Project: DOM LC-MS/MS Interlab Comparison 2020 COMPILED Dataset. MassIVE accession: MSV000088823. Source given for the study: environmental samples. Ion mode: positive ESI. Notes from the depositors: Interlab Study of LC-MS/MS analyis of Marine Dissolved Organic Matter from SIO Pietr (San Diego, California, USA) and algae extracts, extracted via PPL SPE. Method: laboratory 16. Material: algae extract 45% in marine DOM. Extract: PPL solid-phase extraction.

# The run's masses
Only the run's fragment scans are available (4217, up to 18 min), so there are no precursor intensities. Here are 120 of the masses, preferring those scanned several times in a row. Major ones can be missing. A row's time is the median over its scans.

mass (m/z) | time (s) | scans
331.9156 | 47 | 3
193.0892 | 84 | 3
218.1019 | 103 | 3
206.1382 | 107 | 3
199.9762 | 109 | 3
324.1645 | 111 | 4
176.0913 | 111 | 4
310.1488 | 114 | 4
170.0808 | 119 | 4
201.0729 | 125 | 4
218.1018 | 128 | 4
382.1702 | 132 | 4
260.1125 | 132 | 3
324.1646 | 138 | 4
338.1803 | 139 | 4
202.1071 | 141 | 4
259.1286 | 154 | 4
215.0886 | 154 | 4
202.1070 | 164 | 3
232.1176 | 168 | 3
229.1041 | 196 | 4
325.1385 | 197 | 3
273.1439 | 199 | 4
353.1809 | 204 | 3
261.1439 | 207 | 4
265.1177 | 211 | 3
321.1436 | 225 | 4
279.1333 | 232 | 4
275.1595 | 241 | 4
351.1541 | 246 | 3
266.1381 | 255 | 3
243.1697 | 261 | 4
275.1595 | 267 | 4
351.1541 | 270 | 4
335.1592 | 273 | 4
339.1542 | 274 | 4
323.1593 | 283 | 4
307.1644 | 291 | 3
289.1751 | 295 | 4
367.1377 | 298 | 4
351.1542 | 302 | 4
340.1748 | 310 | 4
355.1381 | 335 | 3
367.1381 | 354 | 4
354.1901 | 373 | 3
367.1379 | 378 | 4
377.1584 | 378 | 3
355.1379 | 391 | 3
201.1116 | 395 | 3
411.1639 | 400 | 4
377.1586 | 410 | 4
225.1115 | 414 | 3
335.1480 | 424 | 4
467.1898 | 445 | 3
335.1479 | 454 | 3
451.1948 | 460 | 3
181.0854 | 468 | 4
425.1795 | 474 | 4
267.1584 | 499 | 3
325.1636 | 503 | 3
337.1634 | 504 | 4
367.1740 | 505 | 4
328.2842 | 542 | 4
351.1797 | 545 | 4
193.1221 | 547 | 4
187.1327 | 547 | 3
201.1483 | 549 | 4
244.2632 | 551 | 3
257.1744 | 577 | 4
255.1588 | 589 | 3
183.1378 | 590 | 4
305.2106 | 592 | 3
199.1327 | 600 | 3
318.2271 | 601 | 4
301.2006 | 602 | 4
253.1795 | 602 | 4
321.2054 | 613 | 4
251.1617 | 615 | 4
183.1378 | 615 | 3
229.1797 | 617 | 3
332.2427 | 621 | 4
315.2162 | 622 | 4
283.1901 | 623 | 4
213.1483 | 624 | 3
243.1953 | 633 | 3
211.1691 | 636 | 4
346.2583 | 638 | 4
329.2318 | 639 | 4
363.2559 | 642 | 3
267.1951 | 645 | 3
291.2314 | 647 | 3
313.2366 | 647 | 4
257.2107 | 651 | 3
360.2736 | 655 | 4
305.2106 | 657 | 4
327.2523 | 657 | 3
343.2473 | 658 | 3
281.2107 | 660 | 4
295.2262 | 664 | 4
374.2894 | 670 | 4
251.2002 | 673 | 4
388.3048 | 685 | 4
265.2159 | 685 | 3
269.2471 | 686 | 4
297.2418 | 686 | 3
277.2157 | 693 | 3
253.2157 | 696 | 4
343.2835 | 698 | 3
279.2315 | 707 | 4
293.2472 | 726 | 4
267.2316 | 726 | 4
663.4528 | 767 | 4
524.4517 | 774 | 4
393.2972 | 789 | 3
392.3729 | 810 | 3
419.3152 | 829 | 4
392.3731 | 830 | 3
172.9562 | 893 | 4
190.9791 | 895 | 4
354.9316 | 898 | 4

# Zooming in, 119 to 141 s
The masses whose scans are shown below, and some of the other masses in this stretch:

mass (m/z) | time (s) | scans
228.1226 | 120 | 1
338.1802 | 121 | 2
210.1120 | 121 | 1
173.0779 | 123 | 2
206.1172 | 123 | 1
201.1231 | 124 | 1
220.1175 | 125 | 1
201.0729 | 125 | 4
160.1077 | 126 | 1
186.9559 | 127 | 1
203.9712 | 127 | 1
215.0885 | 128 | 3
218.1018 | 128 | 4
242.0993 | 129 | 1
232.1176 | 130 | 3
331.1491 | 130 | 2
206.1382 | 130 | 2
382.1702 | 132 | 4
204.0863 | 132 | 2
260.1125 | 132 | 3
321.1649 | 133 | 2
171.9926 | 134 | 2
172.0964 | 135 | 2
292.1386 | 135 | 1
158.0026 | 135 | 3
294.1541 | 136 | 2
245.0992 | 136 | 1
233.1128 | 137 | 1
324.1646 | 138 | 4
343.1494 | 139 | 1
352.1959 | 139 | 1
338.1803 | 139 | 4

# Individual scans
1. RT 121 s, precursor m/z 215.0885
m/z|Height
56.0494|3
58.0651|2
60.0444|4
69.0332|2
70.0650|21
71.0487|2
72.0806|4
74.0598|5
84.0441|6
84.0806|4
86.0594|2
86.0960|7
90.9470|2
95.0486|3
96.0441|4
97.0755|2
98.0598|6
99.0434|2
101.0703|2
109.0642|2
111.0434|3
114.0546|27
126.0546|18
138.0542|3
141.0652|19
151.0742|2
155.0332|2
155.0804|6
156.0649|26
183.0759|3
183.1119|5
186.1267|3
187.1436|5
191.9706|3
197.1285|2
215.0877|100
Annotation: By mass alone: 156.0649 C7H10NO3+, 141.0652 C6H9N2O2+, 138.0542 C7H8NO2+, 98.0598 C5H8NO+, 97.0755 C5H9N2+, 96.0441 C5H6NO+, 86.0594 C4H8NO+, 84.0806 C5H10N+, 84.0441 C4H6NO+, 74.0598 C3H8NO+, 72.0806 C4H10N+, 71.0487 C4H7O+, 70.0650 C4H8N+, 60.0444 C2H6NO+, 58.0651 C3H8N+, 56.0494 C3H6N+. Often a marker: 84.0441 (glutamate or glutamine fragment), 70.0650 (proline immonium); isomers are possible.

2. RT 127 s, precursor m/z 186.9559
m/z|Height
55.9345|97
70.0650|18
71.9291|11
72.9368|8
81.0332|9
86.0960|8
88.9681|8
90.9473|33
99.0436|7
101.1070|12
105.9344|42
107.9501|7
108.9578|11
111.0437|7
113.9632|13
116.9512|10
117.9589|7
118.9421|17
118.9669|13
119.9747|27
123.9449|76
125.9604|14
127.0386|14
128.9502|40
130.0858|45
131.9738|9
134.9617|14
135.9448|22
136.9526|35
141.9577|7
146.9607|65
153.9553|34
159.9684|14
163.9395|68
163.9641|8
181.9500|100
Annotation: Likely inorganic or metal-containing ion. Estimated probability 0.80.

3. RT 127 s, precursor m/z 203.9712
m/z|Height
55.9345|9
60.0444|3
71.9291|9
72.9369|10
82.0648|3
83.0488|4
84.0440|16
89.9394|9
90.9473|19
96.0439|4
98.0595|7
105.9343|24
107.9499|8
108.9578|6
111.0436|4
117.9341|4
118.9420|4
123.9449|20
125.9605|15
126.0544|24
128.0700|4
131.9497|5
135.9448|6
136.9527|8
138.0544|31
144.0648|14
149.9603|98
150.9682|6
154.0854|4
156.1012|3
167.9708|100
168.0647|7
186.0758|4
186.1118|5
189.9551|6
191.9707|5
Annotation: Likely inorganic or metal-containing ion. Estimated probability 0.80.

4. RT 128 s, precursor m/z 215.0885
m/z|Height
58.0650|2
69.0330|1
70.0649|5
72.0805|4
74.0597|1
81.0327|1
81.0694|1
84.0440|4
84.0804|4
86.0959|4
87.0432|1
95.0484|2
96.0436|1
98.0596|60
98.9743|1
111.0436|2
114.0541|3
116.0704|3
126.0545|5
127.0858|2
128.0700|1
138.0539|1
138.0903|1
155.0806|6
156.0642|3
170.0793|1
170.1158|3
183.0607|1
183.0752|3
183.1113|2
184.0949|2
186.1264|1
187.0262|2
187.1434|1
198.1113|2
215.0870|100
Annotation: Ion formula probably C8H16NaO5+. The call may need more than this one scan.

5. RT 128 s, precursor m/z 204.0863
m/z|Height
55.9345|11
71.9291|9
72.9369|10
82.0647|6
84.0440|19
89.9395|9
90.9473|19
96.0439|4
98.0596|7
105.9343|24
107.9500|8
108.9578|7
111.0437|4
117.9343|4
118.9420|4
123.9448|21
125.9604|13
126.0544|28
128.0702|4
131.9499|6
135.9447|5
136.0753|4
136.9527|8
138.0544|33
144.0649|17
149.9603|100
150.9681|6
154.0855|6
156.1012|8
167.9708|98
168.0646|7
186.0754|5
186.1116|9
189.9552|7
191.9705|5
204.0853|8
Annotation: The ion is C8H14NO5+. Some main peaks are unassigned, so the spectrum may be mixed.

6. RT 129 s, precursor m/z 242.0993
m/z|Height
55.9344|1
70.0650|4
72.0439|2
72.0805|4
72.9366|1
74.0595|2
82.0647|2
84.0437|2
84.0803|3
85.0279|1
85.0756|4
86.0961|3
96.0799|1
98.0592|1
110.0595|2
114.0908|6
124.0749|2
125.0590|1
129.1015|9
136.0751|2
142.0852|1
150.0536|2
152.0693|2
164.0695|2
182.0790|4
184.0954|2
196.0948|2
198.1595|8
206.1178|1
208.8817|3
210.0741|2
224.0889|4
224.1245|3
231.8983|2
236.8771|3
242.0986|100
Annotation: Ion C9H17NNaO5+, likely [M+Na]+ of C9H17NO5; structure open. Estimated probability 0.90. Class: Organooxygen compounds. This ion alone may not settle the call.
Peaks: 242.0986 C9H17NNaO5+ (precursor) | 224.0889 C9H15NNaO4+ loss of H2O | 196.0948 C8H15NNaO3+ loss of CH2O2 | 184.0954 C9H14NO3+ | 182.0790 C7H13NNaO3+ loss of C2H4O2 | 164.0695 C9H10NO2+ | 152.0693 C8H10NO2+ | 150.0536 C8H8NO2+ | 142.0852 C7H12NO2+ | 136.0751 C8H10NO+ | 125.0590 C7H9O2+ | 124.0749 C7H10NO+ | 114.0908 C6H12NO+ | 110.0595 C6H8NO+ | 98.0592 C5H8NO+ | 96.0799 C6H10N+ | 86.0961 C5H12N+ | 85.0279 C4H5O2+ | 84.0803 C5H10N+ | 84.0437 C4H6NO+ | 82.0647 C5H8N+ | 74.0595 C3H8NO+ | 72.0805 C4H10N+ | 72.0439 C3H6NO+ | 70.0650 C4H8N+

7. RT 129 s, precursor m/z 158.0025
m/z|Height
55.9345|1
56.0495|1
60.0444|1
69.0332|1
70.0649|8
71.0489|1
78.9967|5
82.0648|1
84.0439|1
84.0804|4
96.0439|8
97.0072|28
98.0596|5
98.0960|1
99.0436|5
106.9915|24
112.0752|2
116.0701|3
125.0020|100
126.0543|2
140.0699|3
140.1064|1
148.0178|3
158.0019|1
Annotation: Unassigned.

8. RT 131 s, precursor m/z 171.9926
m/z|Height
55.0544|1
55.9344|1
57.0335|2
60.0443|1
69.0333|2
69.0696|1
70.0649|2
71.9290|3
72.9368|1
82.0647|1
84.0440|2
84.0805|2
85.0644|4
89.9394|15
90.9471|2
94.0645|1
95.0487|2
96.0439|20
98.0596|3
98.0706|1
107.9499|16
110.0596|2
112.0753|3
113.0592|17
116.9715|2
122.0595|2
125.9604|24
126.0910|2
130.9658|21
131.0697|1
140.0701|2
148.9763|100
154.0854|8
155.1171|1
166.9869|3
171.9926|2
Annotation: Likely inorganic or metal-containing ion. Estimated probability 0.80.

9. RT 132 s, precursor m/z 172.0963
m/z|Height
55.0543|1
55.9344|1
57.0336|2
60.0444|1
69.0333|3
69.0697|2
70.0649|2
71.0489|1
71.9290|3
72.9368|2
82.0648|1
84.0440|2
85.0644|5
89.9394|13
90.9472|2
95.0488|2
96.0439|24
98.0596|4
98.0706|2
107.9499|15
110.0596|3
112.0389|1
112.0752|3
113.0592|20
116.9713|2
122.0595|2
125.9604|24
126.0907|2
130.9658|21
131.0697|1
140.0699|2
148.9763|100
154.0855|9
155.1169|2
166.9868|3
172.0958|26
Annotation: Ion formula probably C8H14NO3+. Some main peaks are unassigned, so the spectrum may be mixed.

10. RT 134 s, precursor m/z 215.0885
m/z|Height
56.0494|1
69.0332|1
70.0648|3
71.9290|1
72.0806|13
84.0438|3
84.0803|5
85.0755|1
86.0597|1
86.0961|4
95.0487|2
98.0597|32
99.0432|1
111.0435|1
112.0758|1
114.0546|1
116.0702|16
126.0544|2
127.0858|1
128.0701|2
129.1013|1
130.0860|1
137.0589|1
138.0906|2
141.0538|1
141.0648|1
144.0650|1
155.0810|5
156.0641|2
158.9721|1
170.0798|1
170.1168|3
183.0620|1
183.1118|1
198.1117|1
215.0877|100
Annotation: Ranked ion formulas (unconfirmed): C6H11N6O3+ 0.24. By mass alone: 155.0810 C7H11N2O2+, 138.0906 C8H12NO+, 98.0597 C5H8NO+, 84.0803 C5H10N+, 84.0438 C4H6NO+, 72.0806 C4H10N+, 70.0648 C4H8N+. Often a marker: 84.0803 (lysine or pipecolate immonium); isomers are possible.

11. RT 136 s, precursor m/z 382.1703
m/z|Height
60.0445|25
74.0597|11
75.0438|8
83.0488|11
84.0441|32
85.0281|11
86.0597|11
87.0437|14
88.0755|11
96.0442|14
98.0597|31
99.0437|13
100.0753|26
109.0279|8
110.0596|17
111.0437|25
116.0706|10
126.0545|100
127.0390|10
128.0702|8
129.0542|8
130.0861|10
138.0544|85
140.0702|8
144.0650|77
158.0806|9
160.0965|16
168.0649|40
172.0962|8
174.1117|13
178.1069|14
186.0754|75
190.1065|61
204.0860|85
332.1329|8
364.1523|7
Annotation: [M+H]+ of C15H27NO10; a weak lead is alpha-Fucp-(1->3)-GlcpNAcOMe, COC1OC(CO)C(O)C(OC2OC(C)C(O)C(O)C2O)C1NC(C)=O or something close to it. Estimated probability 0.51. Class: Organooxygen compounds.
Peaks: 332.1329 C14H22NO8+ | 204.0860 C8H14NO5+ | 190.1065 C8H16NO4+ | 186.0754 C8H12NO4+ | 178.1069 C7H16NO4+ | 174.1117 C8H16NO3+ | 172.0962 C8H14NO3+ | 168.0649 C8H10NO3+ | 160.0965 C7H14NO3+ | 158.0806 C7H12NO3+ | 144.0650 C6H10NO3+ | 140.0702 C7H10NO2+ | 138.0544 C7H8NO2+ | 130.0861 C6H12NO2+ | 129.0542 C6H9O3+ | 128.0702 C6H10NO2+ | 127.0390 C6H7O3+ | 126.0545 C6H8NO2+ | 116.0706 C5H10NO2+ | 111.0437 C6H7O2+ | 110.0596 C6H8NO+ | 109.0279 C6H5O2+ | 100.0753 C5H10NO+ | 99.0437 C5H7O2+ | 98.0597 C5H8NO+ | 96.0442 C5H6NO+ | 88.0755 C4H10NO+ | 87.0437 C4H7O2+ | 86.0597 C4H8NO+ | 85.0281 C4H5O2+ | 84.0441 C4H6NO+ | 83.0488 C5H7O+ | 75.0438 C3H7O2+ | 74.0597 C3H8NO+ | 60.0445 C2H6NO+

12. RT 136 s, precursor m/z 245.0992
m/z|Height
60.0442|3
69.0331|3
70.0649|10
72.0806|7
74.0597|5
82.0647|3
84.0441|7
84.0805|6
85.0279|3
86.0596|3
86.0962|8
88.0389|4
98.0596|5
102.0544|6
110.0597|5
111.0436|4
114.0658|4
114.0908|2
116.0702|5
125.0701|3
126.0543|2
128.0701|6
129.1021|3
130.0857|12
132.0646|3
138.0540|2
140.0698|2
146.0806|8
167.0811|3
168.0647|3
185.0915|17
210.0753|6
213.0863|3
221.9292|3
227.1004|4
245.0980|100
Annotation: By mass alone: 168.0647 C8H10NO3+, 167.0811 C8H11N2O2+, 140.0698 C7H10NO2+, 129.1021 C6H13N2O+, 128.0701 C6H10NO2+, 126.0543 C6H8NO2+, 116.0702 C5H10NO2+, 114.0908 C6H12NO+, 114.0658 C4H8N3O+, 110.0597 C6H8NO+, 102.0544 C4H8NO2+, 98.0596 C5H8NO+, 88.0389 C3H6NO2+, 86.0962 C5H12N+, 86.0596 C4H8NO+, 84.0805 C5H10N+, 84.0441 C4H6NO+, 82.0647 C5H8N+, 74.0597 C3H8NO+, 72.0806 C4H10N+, 70.0649 C4H8N+, 69.0331 C4H5O+, 60.0442 C2H6NO+. Often a marker: 86.0962 (leucine or isoleucine immonium), 84.0805 (lysine or pipecolate immonium), 84.0441 (glutamate or glutamine fragment); isomers are possible.

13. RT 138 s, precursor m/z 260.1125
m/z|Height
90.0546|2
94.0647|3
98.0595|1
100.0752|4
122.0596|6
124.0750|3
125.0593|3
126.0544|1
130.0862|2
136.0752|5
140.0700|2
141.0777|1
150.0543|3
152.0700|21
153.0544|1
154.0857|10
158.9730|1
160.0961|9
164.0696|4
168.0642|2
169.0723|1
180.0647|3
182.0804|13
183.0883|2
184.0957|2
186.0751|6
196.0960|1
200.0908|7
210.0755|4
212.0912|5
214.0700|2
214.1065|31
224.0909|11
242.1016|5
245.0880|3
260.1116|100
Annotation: Ion C11H18NO6+, likely [M+H]+ of C11H17NO6; structure open. Estimated probability 0.97. Class: Carboxylic acids and derivatives.
Peaks: 260.1116 C11H18NO6+ (precursor) | 242.1016 C11H16NO5+ loss of H2O | 224.0909 C11H14NO4+ loss of 2 H2O | 214.1065 C10H16NO4+ loss of CH2O2 | 214.0700 C9H12NO5+ loss of C2H6O | 212.0912 C10H14NO4+ loss of CH4O2 | 210.0755 C10H12NO4+ | 200.0908 C9H14NO4+ loss of C2H4O2 | 186.0751 C8H12NO4+ loss of C3H6O2 | 184.0957 C9H14NO3+ loss of C2H4O3 | 182.0804 C9H12NO3+ loss of C2H6O3 | 180.0647 C9H10NO3+ | 168.0642 C8H10NO3+ loss of C3H8O3 | 164.0696 C9H10NO2+ | 160.0961 C7H14NO3+ | 154.0857 C8H12NO2+ | 152.0700 C8H10NO2+ | 150.0543 C8H8NO2+ | 140.0700 C7H10NO2+ | 136.0752 C8H10NO+ | 130.0862 C6H12NO2+ | 125.0593 C7H9O2+ | 124.0750 C7H10NO+ | 122.0596 C7H8NO+ | 100.0752 C5H10NO+ | 98.0595 C5H8NO+ | 94.0647 C6H8N+ | 90.0546 C3H8NO2+

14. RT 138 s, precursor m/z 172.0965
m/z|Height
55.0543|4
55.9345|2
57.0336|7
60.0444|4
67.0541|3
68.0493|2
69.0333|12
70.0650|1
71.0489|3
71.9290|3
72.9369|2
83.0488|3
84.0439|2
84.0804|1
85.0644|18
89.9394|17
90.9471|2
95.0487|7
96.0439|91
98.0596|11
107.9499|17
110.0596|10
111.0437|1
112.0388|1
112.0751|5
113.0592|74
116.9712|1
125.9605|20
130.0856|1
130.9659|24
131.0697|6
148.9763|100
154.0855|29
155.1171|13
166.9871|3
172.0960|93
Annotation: Ion formula probably C8H14NO3+. Estimated probability 0.62.
Peaks: 172.0960 C8H14NO3+ (precursor) | 154.0855 C8H12NO2+ loss of H2O | 131.0697 C6H11O3+ loss of C2H3N | 113.0592 C6H9O2+ loss of C2H5NO | 112.0751 C6H10NO+ loss of C2H4O2 | 110.0596 C6H8NO+ loss of C2H6O2 | 98.0596 C5H8NO+ loss of C3H6O2 | 96.0439 C5H6NO+ loss of C3H8O2 | 95.0487 C6H7O+ loss of C2H7NO2 | 85.0644 C5H9O+ loss of C3H5NO2 | 69.0333 C4H5O+ | 60.0444 C2H6NO+ | 57.0336 C3H5O+ | 55.0543 C4H7+

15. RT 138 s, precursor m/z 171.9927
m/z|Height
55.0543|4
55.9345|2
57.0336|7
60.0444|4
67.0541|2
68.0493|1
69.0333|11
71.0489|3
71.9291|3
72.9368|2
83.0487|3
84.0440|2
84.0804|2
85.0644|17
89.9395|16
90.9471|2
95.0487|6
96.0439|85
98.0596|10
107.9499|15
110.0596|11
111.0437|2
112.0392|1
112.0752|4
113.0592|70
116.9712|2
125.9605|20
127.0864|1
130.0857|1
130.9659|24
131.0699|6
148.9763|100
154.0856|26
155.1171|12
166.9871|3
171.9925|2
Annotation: Likely inorganic or metal-containing ion. Estimated probability 0.80.

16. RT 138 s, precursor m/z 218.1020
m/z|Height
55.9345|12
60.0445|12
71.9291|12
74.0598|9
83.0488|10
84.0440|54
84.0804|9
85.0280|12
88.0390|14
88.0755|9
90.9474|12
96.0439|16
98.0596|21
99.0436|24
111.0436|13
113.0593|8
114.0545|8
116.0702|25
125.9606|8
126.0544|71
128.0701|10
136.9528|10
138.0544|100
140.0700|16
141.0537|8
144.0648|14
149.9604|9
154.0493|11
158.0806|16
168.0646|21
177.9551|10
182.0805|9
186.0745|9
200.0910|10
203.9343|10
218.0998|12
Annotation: The ion is C9H16NO5+. Estimated probability 1.00. Class: Organooxygen compounds. May be an in-source fragment.
Peaks: 218.0998 C9H16NO5+ (precursor) | 200.0910 C9H14NO4+ loss of H2O | 182.0805 C9H12NO3+ loss of 2 H2O | 168.0646 C8H10NO3+ | 158.0806 C7H12NO3+ loss of C2H4O2 | 154.0493 C7H8NO3+ | 144.0648 C6H10NO3+ loss of C3H6O2 | 141.0537 C7H9O3+ loss of C2H7NO2 | 140.0700 C7H10NO2+ loss of C2H6O3 | 138.0544 C7H8NO2+ | 128.0701 C6H10NO2+ loss of C3H6O3 | 126.0544 C6H8NO2+ loss of C3H8O3 | 116.0702 C5H10NO2+ | 114.0545 C5H8NO2+ | 113.0593 C6H9O2+ | 111.0436 C6H7O2+ | 99.0436 C5H7O2+ | 98.0596 C5H8NO+ | 96.0439 C5H6NO+ | 88.0755 C4H10NO+ | 88.0390 C3H6NO2+ | 85.0280 C4H5O2+ | 84.0804 C5H10N+ | 84.0440 C4H6NO+ | 83.0488 C5H7O+ | 74.0598 C3H8NO+ | 60.0445 C2H6NO+

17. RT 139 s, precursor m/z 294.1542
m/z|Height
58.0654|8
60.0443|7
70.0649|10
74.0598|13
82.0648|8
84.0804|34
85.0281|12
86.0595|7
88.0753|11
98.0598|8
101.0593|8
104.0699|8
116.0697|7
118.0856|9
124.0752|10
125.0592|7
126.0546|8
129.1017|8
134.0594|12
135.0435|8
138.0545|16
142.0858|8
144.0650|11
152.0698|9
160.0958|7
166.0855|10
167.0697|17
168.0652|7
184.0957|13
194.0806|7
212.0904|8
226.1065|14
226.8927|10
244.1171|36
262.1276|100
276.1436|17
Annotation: Ion C12H24NO7+, likely [M+H]+ of C12H23NO7; structure open. Estimated probability 0.95. Class: Organooxygen compounds.
Peaks: 276.1436 C12H22NO6+ loss of H2O | 262.1276 C11H20NO6+ loss of CH4O | 244.1171 C11H18NO5+ | 226.1065 C11H16NO4+ | 212.0904 C10H14NO4+ | 194.0806 C10H12NO3+ | 184.0957 C9H14NO3+ | 167.0697 C9H11O3+ | 166.0855 C9H12NO2+ | 160.0958 C7H14NO3+ | 152.0698 C8H10NO2+ | 144.0650 C6H10NO3+ | 142.0858 C7H12NO2+ | 138.0545 C7H8NO2+ | 135.0435 C8H7O2+ | 134.0594 C8H8NO+ | 126.0546 C6H8NO2+ | 125.0592 C7H9O2+ | 124.0752 C7H10NO+ | 118.0856 C5H12NO2+ | 116.0697 C5H10NO2+ | 104.0699 C4H10NO2+ | 101.0593 C5H9O2+ | 98.0598 C5H8NO+ | 88.0753 C4H10NO+ | 86.0595 C4H8NO+ | 85.0281 C4H5O2+ | 84.0804 C5H10N+ | 82.0648 C5H8N+ | 74.0598 C3H8NO+ | 70.0649 C4H8N+ | 60.0443 C2H6NO+ | 58.0654 C3H8N+

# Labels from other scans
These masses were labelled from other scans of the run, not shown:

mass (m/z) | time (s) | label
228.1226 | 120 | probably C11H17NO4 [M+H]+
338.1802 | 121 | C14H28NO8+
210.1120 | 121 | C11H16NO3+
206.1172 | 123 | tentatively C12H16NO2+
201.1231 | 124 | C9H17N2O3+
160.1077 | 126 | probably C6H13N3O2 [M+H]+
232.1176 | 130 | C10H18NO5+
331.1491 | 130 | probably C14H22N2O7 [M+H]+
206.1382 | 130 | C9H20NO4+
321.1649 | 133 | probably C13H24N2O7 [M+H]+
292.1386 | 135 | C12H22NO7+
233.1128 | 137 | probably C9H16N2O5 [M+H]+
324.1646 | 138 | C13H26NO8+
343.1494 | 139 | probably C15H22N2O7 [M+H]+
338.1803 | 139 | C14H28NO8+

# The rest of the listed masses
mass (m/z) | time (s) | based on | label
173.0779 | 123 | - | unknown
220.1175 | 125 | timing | probably [M+H]+ of the molecule that gives 242.0993 (C9H17NO5)
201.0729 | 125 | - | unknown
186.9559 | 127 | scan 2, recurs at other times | probably an inorganic or metal-containing ion (perhaps background, or a peak's tail)
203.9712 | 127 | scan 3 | probably an inorganic or metal-containing ion
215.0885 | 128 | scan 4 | tentatively C8H16NaO5+
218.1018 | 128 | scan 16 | C9H16NO5+
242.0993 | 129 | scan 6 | probably C9H17NO5 [M+Na]+
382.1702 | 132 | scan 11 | tentatively alpha-Fucp-(1->3)-GlcpNAcOMe or an isomer, C15H27NO10 [M+H]+
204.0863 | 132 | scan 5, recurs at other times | probably C8H14NO5+ (the spectrum may be mixed) (perhaps background, or a peak's tail)
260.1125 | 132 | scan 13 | probably C11H17NO6 [M+H]+
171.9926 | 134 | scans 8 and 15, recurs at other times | probably an inorganic or metal-containing ion (perhaps background, or a peak's tail)
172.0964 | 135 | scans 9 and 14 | tentatively C8H14NO3+ (the spectrum may be mixed)
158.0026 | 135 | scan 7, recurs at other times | unknown (perhaps background, or a peak's tail)
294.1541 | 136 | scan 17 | probably C12H23NO7 [M+H]+
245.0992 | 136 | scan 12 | unknown
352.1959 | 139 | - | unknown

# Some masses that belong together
- At 129 s, 2 masses probably come from one molecule, C9H17NO5: 242.0993 [M+Na]+ and 220.1175 [M+H]+.